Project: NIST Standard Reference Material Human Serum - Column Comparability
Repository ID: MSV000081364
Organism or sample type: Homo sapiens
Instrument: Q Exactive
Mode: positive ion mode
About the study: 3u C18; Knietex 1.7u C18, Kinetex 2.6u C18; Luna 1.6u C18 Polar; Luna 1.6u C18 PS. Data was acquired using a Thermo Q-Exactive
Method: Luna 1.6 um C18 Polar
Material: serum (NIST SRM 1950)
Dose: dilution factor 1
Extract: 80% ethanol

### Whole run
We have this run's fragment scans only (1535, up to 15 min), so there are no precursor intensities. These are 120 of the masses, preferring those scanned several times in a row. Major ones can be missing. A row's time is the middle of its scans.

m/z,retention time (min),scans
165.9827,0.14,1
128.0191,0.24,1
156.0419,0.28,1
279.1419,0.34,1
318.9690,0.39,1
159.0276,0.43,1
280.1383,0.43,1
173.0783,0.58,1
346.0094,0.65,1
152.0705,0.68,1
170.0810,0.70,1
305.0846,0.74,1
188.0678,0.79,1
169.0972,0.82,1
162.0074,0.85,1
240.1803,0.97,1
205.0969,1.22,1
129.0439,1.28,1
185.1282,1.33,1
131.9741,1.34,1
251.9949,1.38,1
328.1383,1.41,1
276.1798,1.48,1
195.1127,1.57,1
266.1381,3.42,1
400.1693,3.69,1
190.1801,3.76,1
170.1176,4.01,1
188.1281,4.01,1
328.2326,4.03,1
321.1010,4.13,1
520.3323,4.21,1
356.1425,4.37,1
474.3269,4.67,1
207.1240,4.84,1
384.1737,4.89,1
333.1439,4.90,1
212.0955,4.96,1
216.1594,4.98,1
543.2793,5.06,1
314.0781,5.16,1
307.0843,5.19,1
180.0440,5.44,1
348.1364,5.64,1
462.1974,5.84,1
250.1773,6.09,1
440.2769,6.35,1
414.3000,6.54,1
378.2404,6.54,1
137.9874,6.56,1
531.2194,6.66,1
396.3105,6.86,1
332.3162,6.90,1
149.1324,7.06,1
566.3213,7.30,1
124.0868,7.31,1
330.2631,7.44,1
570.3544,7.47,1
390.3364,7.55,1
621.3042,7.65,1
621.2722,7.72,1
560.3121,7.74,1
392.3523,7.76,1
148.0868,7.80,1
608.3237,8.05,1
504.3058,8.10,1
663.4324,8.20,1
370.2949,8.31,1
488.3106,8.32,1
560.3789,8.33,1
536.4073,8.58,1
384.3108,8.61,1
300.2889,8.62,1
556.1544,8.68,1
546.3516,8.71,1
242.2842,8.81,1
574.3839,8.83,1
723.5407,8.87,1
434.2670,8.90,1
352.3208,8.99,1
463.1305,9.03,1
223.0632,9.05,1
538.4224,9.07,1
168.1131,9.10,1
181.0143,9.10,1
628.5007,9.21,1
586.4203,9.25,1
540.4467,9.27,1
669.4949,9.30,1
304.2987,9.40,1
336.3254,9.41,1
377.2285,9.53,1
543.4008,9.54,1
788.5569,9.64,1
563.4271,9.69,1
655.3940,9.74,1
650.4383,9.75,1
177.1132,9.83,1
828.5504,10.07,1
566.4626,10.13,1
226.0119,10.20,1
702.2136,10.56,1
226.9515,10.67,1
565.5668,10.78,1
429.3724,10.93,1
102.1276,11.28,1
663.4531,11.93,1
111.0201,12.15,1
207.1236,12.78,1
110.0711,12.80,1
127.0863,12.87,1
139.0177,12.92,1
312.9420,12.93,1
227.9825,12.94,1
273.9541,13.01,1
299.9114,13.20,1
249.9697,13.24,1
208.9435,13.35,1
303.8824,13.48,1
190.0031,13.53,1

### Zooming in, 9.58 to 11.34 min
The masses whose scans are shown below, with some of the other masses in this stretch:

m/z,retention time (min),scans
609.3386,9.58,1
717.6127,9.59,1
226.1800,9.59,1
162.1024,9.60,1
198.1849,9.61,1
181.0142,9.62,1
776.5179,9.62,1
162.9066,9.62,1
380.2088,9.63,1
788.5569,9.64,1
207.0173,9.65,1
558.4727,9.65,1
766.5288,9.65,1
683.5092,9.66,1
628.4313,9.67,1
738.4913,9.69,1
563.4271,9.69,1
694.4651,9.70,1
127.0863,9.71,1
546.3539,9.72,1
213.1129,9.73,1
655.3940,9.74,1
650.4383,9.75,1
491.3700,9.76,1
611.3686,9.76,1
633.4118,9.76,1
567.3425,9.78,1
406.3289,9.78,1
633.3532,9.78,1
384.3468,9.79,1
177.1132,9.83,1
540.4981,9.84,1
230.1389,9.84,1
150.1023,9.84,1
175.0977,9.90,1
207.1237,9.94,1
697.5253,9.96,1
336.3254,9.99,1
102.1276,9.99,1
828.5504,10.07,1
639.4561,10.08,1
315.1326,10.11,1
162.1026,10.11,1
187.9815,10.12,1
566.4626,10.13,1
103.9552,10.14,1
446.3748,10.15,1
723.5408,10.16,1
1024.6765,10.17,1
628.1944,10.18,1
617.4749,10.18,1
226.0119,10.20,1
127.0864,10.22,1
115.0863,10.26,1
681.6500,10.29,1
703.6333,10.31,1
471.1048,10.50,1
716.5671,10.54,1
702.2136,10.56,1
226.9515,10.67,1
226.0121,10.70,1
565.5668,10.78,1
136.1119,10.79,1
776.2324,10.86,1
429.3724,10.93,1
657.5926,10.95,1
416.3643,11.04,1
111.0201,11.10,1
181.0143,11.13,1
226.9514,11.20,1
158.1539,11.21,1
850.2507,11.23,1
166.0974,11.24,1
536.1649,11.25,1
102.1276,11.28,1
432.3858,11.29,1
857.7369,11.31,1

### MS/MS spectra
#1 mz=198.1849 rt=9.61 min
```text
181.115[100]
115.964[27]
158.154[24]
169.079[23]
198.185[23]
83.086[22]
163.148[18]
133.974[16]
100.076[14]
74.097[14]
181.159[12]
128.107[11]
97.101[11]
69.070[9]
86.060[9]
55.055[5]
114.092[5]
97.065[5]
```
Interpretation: Composition C12H24NO+; not identified further. Much of the strong signal is not assigned to this ion.

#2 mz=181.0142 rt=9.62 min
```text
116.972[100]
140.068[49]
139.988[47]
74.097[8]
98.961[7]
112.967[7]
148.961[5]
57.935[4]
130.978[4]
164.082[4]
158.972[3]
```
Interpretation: Likely inorganic or metal-containing ion.

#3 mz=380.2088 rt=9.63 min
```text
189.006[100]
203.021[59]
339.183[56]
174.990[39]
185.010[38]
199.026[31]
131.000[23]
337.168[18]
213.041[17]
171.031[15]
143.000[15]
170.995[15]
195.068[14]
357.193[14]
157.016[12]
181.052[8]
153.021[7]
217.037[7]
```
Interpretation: Likely metal adduct ion.

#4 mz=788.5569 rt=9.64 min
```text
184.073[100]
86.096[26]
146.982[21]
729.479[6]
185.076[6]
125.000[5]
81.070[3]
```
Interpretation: Tentative composition C44H80NNaO7P+. Class: Glycerophospholipids.
Peak formulas, by exact mass: m/z 86.096 C5H12N+ | m/z 146.982 C2H5NaO4P+

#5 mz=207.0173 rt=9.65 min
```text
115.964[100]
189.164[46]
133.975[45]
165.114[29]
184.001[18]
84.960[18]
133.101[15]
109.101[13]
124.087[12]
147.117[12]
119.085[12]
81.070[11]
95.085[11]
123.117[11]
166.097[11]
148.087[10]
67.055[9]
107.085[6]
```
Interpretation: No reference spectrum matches. No confident formula.

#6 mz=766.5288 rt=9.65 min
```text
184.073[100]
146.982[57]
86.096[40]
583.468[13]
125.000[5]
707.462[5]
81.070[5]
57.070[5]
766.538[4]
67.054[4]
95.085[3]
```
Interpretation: Tentative composition C43H75NO8P+. The selected precursor is its M+2 isotope peak.

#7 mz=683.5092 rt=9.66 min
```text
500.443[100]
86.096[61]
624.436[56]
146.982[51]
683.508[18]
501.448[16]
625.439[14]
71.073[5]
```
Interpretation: Likely formula C36H73N2O6P ([M+Na]+, ion C36H73N2NaO6P+).
Peak formulas, by exact mass: m/z 86.096 C5H12N+ | m/z 146.982 C2H5NaO4P+ | m/z 500.443 C31H59NNaO2+ | m/z 624.436 C33H64NNaO6P+ (loss of C3H9N) | m/z 683.508 precursor

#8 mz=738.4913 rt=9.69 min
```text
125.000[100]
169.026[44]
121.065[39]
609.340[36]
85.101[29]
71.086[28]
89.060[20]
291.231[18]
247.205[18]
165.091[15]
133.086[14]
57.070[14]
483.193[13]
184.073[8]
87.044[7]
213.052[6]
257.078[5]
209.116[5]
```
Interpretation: Likely formula C37H69O11P ([M+NH4]+, ion C37H73NO11P+).
Peak formulas, by exact mass: m/z 57.070 C4H9+ | m/z 71.086 C5H11+ | m/z 85.101 C6H13+ | m/z 87.044 C4H7O2+ | m/z 121.065 C8H9O+ | m/z 125.000 C2H6O4P+ | m/z 165.091 C10H13O2+ | m/z 169.026 C4H10O5P+ | m/z 184.073 C5H15NO4P+ | m/z 209.116 C12H17O3+ | m/z 213.052 C6H14O6P+ | m/z 247.205 C17H27O+ | m/z 257.078 C8H18O7P+ | m/z 291.231 C19H31O2+ | m/z 609.340 C29H54O11P+

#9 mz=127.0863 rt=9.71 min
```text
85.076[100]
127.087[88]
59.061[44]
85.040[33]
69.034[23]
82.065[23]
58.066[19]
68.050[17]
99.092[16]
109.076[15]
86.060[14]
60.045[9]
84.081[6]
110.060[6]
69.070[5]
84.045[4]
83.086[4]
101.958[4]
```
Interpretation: Composition C6H11N2O+; not identified further.
Peak formulas, by exact mass: m/z 58.066 C3H8N+ (loss of C3H3NO) | m/z 59.061 C2H7N2+ (loss of C4H4O) | m/z 60.045 C2H6NO+ (loss of C4H5N) | m/z 68.050 C4H6N+ (loss of C2H5NO) | m/z 69.034 C4H5O+ (loss of C2H6N2) | m/z 69.070 C5H9+ (loss of CH2N2O) | m/z 82.065 C5H8N+ (loss of CH3NO) | m/z 84.045 C4H6NO+ (loss of C2H5N) | m/z 84.081 C5H10N+ (loss of HNCO) | m/z 85.040 C3H5N2O+ (loss of C3H6) | m/z 85.076 C4H9N2+ (loss of C2H2O) | m/z 86.060 C4H8NO+ (loss of C2H3N) | m/z 99.092 C5H11N2+ (loss of CO) | m/z 109.076 C6H9N2+ (loss of H2O) | m/z 110.060 C6H8NO+ (loss of NH3) | m/z 127.087 precursor

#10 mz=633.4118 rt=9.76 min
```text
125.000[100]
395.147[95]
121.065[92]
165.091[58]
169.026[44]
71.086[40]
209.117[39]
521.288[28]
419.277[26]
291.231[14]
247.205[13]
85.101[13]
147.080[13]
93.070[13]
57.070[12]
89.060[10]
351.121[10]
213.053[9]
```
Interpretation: Likely formula C33H61O9P ([M+H]+, ion C33H62O9P+).
Peak formulas, by exact mass: m/z 57.070 C4H9+ | m/z 71.086 C5H11+ | m/z 85.101 C6H13+ | m/z 93.070 C7H9+ | m/z 121.065 C8H9O+ | m/z 125.000 C2H6O4P+ | m/z 147.080 C10H11O+ | m/z 165.091 C10H13O2+ | m/z 169.026 C4H10O5P+ | m/z 209.117 C12H17O3+ | m/z 213.053 C6H14O6P+ | m/z 247.205 C17H27O+ | m/z 291.231 C19H31O2+ | m/z 351.121 C14H24O8P+ | m/z 395.147 C16H28O9P+ | m/z 521.288 C25H46O9P+

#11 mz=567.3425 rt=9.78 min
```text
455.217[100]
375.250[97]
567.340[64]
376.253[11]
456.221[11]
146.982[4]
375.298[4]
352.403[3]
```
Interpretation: Likely formula C29H53O7P ([M+Na]+, ion C29H53NaO7P+). Another ion of the same compound would help confirm this.
Peak formulas, by exact mass: m/z 146.982 C2H5NaO4P+ | m/z 375.250 C21H36NaO4+ | m/z 455.217 C21H37NaO7P+ | m/z 567.340 precursor

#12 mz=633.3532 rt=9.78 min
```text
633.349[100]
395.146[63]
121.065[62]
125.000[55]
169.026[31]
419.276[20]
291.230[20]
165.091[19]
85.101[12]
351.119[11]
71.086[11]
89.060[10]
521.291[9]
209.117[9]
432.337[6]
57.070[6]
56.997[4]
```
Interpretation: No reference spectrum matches. No confident formula. Fragments with one fitting formula: 165.091 C10H13O2+, 121.065 C8H9O+, 89.060 C4H9O2+, 85.101 C6H13+, 71.086 C5H11+, 57.070 C4H9+, 56.997 C2HO2+. Commonly read as 89.060 (polyethylene glycol unit), though other structures fit.

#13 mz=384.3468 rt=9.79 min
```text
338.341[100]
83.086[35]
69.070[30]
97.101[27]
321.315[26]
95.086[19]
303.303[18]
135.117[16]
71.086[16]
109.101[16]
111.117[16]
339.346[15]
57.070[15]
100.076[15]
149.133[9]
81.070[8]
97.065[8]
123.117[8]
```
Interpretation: Likely formula C23H45NO3 ([M+H]+, ion C23H46NO3+).
Peak formulas, by exact mass: m/z 57.070 C4H9+ | m/z 69.070 C5H9+ | m/z 71.086 C5H11+ | m/z 81.070 C6H9+ | m/z 83.086 C6H11+ | m/z 95.086 C7H11+ | m/z 97.065 C6H9O+ | m/z 97.101 C7H13+ | m/z 100.076 C5H10NO+ | m/z 109.101 C8H13+ | m/z 111.117 C8H15+ | m/z 123.117 C9H15+ | m/z 135.117 C10H15+ | m/z 149.133 C11H17+ | m/z 321.315 C22H41O+ (loss of CH5NO2) | m/z 338.341 C22H44NO+ (loss of CH2O2)

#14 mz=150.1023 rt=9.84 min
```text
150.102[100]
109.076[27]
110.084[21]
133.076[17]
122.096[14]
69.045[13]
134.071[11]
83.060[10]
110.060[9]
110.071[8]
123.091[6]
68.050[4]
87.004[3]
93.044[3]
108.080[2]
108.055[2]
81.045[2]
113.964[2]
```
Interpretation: Composition C8H12N3+; not identified further.
Peak formulas, by exact mass: m/z 68.050 C4H6N+ (loss of C4H6N2) | m/z 69.045 C3H5N2+ (loss of C5H7N) | m/z 81.045 C4H5N2+ (loss of C4H7N) | m/z 83.060 C4H7N2+ (loss of C4H5N) | m/z 93.044 C5H5N2+ (loss of C3H7N) | m/z 108.055 C5H6N3+ (loss of C3H6) | m/z 108.080 C7H10N+ (loss of CH2N2) | m/z 109.076 C6H9N2+ (loss of C2H3N) | m/z 110.071 C5H8N3+ (loss of C3H4) | m/z 123.091 C7H11N2+ (loss of HCN) | m/z 133.076 C8H9N2+ (loss of NH3) | m/z 134.071 C7H8N3+ (loss of CH4) | m/z 150.102 precursor

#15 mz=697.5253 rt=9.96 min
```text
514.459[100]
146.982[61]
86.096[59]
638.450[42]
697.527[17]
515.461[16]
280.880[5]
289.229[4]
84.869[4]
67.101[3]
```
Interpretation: [M+Na]+ of SM 32:1;O2, C37H75N2O6P.
Peak formulas, by exact mass: m/z 86.096 C5H12N+ | m/z 146.982 C2H5NaO4P+ | m/z 514.459 C32H61NNaO2+ | m/z 638.450 C34H66NNaO6P+ (loss of C3H9N) | m/z 697.527 precursor

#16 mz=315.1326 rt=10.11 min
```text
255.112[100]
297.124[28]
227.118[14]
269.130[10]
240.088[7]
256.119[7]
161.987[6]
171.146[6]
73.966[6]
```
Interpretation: Likely formula C17H18N2O4 ([M+H]+, ion C17H19N2O4+).
Peak formulas, by exact mass: m/z 227.118 C14H15N2O+ (loss of C3H4O3) | m/z 255.112 C15H15N2O2+ (loss of C2H4O2) | m/z 297.124 C17H17N2O3+ (loss of H2O)

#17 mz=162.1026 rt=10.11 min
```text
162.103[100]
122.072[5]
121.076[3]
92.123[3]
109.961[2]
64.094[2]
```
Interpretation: Composition C9H12N3+; not identified further. This scan alone may not settle the call.
Peak formulas, by exact mass: m/z 121.076 C7H9N2+ (loss of C2H3N) | m/z 122.072 C6H8N3+ (loss of C3H4) | m/z 162.103 precursor

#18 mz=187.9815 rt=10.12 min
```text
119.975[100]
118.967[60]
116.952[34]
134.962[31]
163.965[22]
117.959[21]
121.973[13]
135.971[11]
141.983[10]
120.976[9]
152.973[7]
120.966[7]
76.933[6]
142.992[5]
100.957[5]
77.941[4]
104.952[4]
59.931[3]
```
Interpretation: Likely inorganic or metal-containing ion.

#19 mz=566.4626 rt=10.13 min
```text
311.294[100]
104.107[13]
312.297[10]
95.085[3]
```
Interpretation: [M+NH4]+ of C30H60O8; a weak lead is CCCCCCCCCCCCCCCCCC(=O)OCCOCCOCCOCCOCCOCCO or something close to it.
Peak formulas, by exact mass: m/z 311.294 C20H39O2+
Ranked candidates for C30H60O8 [M+NH4]+: 41% CCCCCCCCCCCCCCCCCC(=O)OCCOCCOCCOCCOCCOCCO | 59% other

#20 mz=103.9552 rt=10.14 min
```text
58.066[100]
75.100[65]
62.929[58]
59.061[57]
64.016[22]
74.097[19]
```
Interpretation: Likely inorganic or metal-containing ion. This scan alone may not settle the call.

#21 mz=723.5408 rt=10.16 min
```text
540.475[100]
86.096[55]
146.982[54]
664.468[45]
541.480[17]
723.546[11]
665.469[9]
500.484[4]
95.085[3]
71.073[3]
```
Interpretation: [M+Na]+ of SM 34:2;O2, C39H77N2O6P.
Peak formulas, by exact mass: m/z 86.096 C5H12N+ | m/z 146.982 C2H5NaO4P+ | m/z 500.484 C34H62NO+ | m/z 540.475 C34H63NNaO2+ | m/z 664.468 C36H68NNaO6P+ (loss of C3H9N) | m/z 723.546 precursor

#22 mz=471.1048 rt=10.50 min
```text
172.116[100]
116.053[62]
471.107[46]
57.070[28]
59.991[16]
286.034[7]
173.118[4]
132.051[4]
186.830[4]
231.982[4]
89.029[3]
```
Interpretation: Probably not a sample metabolite as such: aluminium adduct ion, AlC17H25O12Na+.

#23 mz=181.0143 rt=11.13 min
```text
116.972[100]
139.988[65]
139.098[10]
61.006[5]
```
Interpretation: Likely inorganic or metal-containing ion. This scan alone may not settle the call.

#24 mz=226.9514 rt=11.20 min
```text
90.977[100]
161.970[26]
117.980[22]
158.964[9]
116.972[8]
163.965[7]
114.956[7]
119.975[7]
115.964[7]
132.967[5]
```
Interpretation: Likely salt cluster ion.

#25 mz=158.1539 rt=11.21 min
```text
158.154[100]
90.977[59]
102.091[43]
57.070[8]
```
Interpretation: Likely formula C9H19NO ([M+H]+, ion C9H20NO+).

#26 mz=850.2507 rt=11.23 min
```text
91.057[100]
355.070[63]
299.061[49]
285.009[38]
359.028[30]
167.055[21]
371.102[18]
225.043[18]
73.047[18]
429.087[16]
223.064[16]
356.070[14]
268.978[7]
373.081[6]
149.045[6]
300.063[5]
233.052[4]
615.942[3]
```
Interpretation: Likely siloxane background ion.

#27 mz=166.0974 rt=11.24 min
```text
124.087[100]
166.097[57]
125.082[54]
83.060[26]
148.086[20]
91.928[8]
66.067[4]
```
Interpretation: Likely formula C8H11N3O ([M+H]+, ion C8H12N3O+).
Peak formulas, by exact mass: m/z 83.060 C4H7N2+ (loss of C4H5NO) | m/z 124.087 C6H10N3+ (loss of C2H2O) | m/z 148.086 C8H10N3+ (loss of H2O) | m/z 166.097 precursor
Ranked candidates for C8H11N3O [M+H]+: 9% N-(2,5-dimethylpyrimidin-4-yl)acetamide, CC(=O)Nc1nc(C)ncc1C (in silico) | 4% CC(=O)Nc1cnc(C)nc1C (in silico) | 4% CC(=O)Nc1nc(C)cnc1C (in silico) | 83% other

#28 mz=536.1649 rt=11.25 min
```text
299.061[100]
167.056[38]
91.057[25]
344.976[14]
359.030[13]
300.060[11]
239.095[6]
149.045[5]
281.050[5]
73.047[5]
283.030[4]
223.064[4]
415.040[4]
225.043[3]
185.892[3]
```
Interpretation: Likely siloxane background ion.

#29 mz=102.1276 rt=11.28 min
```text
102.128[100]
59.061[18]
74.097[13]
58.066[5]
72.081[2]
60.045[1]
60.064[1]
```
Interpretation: Composition C6H16N+; not identified further.
Peak formulas, by exact mass: m/z 58.066 C3H8N+ (loss of C3H8) | m/z 72.081 C4H10N+ (loss of C2H6) | m/z 74.097 C4H12N+ (loss of C2H4) | m/z 102.128 precursor

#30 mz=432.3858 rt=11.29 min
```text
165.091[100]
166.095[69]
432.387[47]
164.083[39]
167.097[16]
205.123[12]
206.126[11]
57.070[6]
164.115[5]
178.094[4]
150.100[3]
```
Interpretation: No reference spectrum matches. No confident formula. Fragments with one fitting formula: 165.091 C10H13O2+, 57.070 C4H9+.

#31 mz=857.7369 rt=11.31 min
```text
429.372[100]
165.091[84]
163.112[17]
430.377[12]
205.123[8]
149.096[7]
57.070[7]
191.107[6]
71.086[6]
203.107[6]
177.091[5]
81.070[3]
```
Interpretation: Tentative composition C58H97O4+. Another ion of the same compound would help confirm this.
Peak formulas, by exact mass: m/z 57.070 C4H9+ | m/z 71.086 C5H11+ | m/z 149.096 C10H13O+ | m/z 163.112 C11H15O+ | m/z 165.091 C10H13O2+ | m/z 177.091 C11H13O2+ | m/z 191.107 C12H15O2+ | m/z 203.107 C13H15O2+ | m/z 205.123 C13H17O2+ | m/z 429.372 C29H49O2+

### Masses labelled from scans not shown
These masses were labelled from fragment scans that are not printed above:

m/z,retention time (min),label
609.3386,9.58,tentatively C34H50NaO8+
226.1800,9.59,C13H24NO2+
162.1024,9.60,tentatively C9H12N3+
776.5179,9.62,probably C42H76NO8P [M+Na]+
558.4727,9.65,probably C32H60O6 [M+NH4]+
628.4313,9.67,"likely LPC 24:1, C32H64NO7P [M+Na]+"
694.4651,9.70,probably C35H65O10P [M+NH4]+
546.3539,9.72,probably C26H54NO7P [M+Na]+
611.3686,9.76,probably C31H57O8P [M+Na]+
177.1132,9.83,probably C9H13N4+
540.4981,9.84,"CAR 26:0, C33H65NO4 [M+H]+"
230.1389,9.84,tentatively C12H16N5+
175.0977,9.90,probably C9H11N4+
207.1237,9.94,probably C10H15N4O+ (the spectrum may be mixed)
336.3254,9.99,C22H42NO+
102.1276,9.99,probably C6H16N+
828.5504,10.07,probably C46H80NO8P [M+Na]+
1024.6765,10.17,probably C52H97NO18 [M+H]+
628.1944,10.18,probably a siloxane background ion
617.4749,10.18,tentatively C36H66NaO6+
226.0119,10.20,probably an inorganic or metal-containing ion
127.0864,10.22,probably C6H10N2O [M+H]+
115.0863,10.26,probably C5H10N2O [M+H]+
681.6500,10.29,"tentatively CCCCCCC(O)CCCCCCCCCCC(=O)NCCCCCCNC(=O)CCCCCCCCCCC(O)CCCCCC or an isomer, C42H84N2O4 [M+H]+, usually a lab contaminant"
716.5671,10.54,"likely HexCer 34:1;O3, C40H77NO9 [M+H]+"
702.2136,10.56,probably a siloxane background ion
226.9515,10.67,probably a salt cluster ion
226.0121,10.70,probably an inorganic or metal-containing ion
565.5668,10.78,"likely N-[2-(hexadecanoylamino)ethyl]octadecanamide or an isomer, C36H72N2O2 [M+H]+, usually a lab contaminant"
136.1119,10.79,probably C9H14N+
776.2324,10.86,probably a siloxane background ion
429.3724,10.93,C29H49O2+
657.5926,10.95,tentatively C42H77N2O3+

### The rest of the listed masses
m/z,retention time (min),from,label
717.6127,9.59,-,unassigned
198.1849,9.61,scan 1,probably C12H24NO+ (the spectrum may be mixed)
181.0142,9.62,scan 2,probably an inorganic or metal-containing ion
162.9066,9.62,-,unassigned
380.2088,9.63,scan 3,probably a metal adduct ion
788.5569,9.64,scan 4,tentatively C44H80NNaO7P+
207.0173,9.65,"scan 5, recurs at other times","unassigned (perhaps background, or a peak's tail)"
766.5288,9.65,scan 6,perhaps an isotope peak of C43H75NO8P+
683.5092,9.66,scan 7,probably C36H73N2O6P [M+Na]+
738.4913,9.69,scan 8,probably C37H69O11P [M+NH4]+
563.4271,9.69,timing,probably [M+Na]+ of the molecule that gives 558.4727 (C32H60O6)
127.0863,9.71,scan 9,C6H11N2O+
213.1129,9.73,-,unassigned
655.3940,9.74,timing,probably [M+Na]+ of the molecule that gives 633.4118 (C33H61O9P)
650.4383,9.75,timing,probably [M+NH4]+ of the molecule that gives 633.4118 (C33H61O9P)
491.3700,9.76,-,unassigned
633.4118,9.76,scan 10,probably C33H61O9P [M+H]+
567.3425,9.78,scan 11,probably C29H53O7P [M+Na]+
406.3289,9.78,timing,probably [M+Na]+ of the molecule that gives 384.3468 (C23H45NO3)
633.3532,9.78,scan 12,unassigned
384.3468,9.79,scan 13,probably C23H45NO3 [M+H]+
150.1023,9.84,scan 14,C8H12N3+
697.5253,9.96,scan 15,"SM 32:1;O2, C37H75N2O6P [M+Na]+"
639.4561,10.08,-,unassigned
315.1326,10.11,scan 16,probably C17H18N2O4 [M+H]+
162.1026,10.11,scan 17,probably C9H12N3+
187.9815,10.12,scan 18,probably an inorganic or metal-containing ion
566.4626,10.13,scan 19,"tentatively CCCCCCCCCCCCCCCCCC(=O)OCCOCCOCCOCCOCCOCCO or an isomer, C30H60O8 [M+NH4]+, usually a lab contaminant"
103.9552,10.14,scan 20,probably an inorganic or metal-containing ion
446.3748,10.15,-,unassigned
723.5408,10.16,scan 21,"SM 34:2;O2, C39H77N2O6P [M+Na]+"
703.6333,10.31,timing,"probably [M+Na]+ of the molecule that gives 681.6500 (C42H84N2O4), usually a lab contaminant"
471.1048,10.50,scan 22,probably an aluminium adduct ion
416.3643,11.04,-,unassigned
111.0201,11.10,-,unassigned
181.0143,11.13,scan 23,probably an inorganic or metal-containing ion
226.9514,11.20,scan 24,probably a salt cluster ion
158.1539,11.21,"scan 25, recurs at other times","probably C9H19NO [M+H]+ (perhaps background, or a peak's tail)"
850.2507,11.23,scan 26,probably a siloxane background ion
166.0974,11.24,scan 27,probably C8H11N3O [M+H]+
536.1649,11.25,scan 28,probably a siloxane background ion
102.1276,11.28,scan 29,C6H16N+
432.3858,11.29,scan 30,unassigned
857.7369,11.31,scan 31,tentatively C58H97O4+

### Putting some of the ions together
- At 9.65 min, 2 masses probably come from one molecule, C32H60O6: 558.4727 [M+NH4]+ and 563.4271 [M+Na]+.
- At 9.76 min, 3 masses probably come from one molecule, C33H61O9P: 633.4118 [M+H]+, 655.3940 [M+Na]+ and 650.4383 [M+NH4]+.
- At 9.79 min, 2 masses probably come from one molecule, C23H45NO3: 384.3468 [M+H]+ and 406.3289 [M+Na]+.
- At 10.29 min, 2 masses probably come from one molecule, tentatively CCCCCCC(O)CCCCCCCCCCC(=O)NCCCCCCNC(=O)CCCCCCCCCCC(O)CCCCCC or an isomer (C42H84N2O4), usually a lab contaminant: 681.6500 [M+H]+ and 703.6333 [M+Na]+.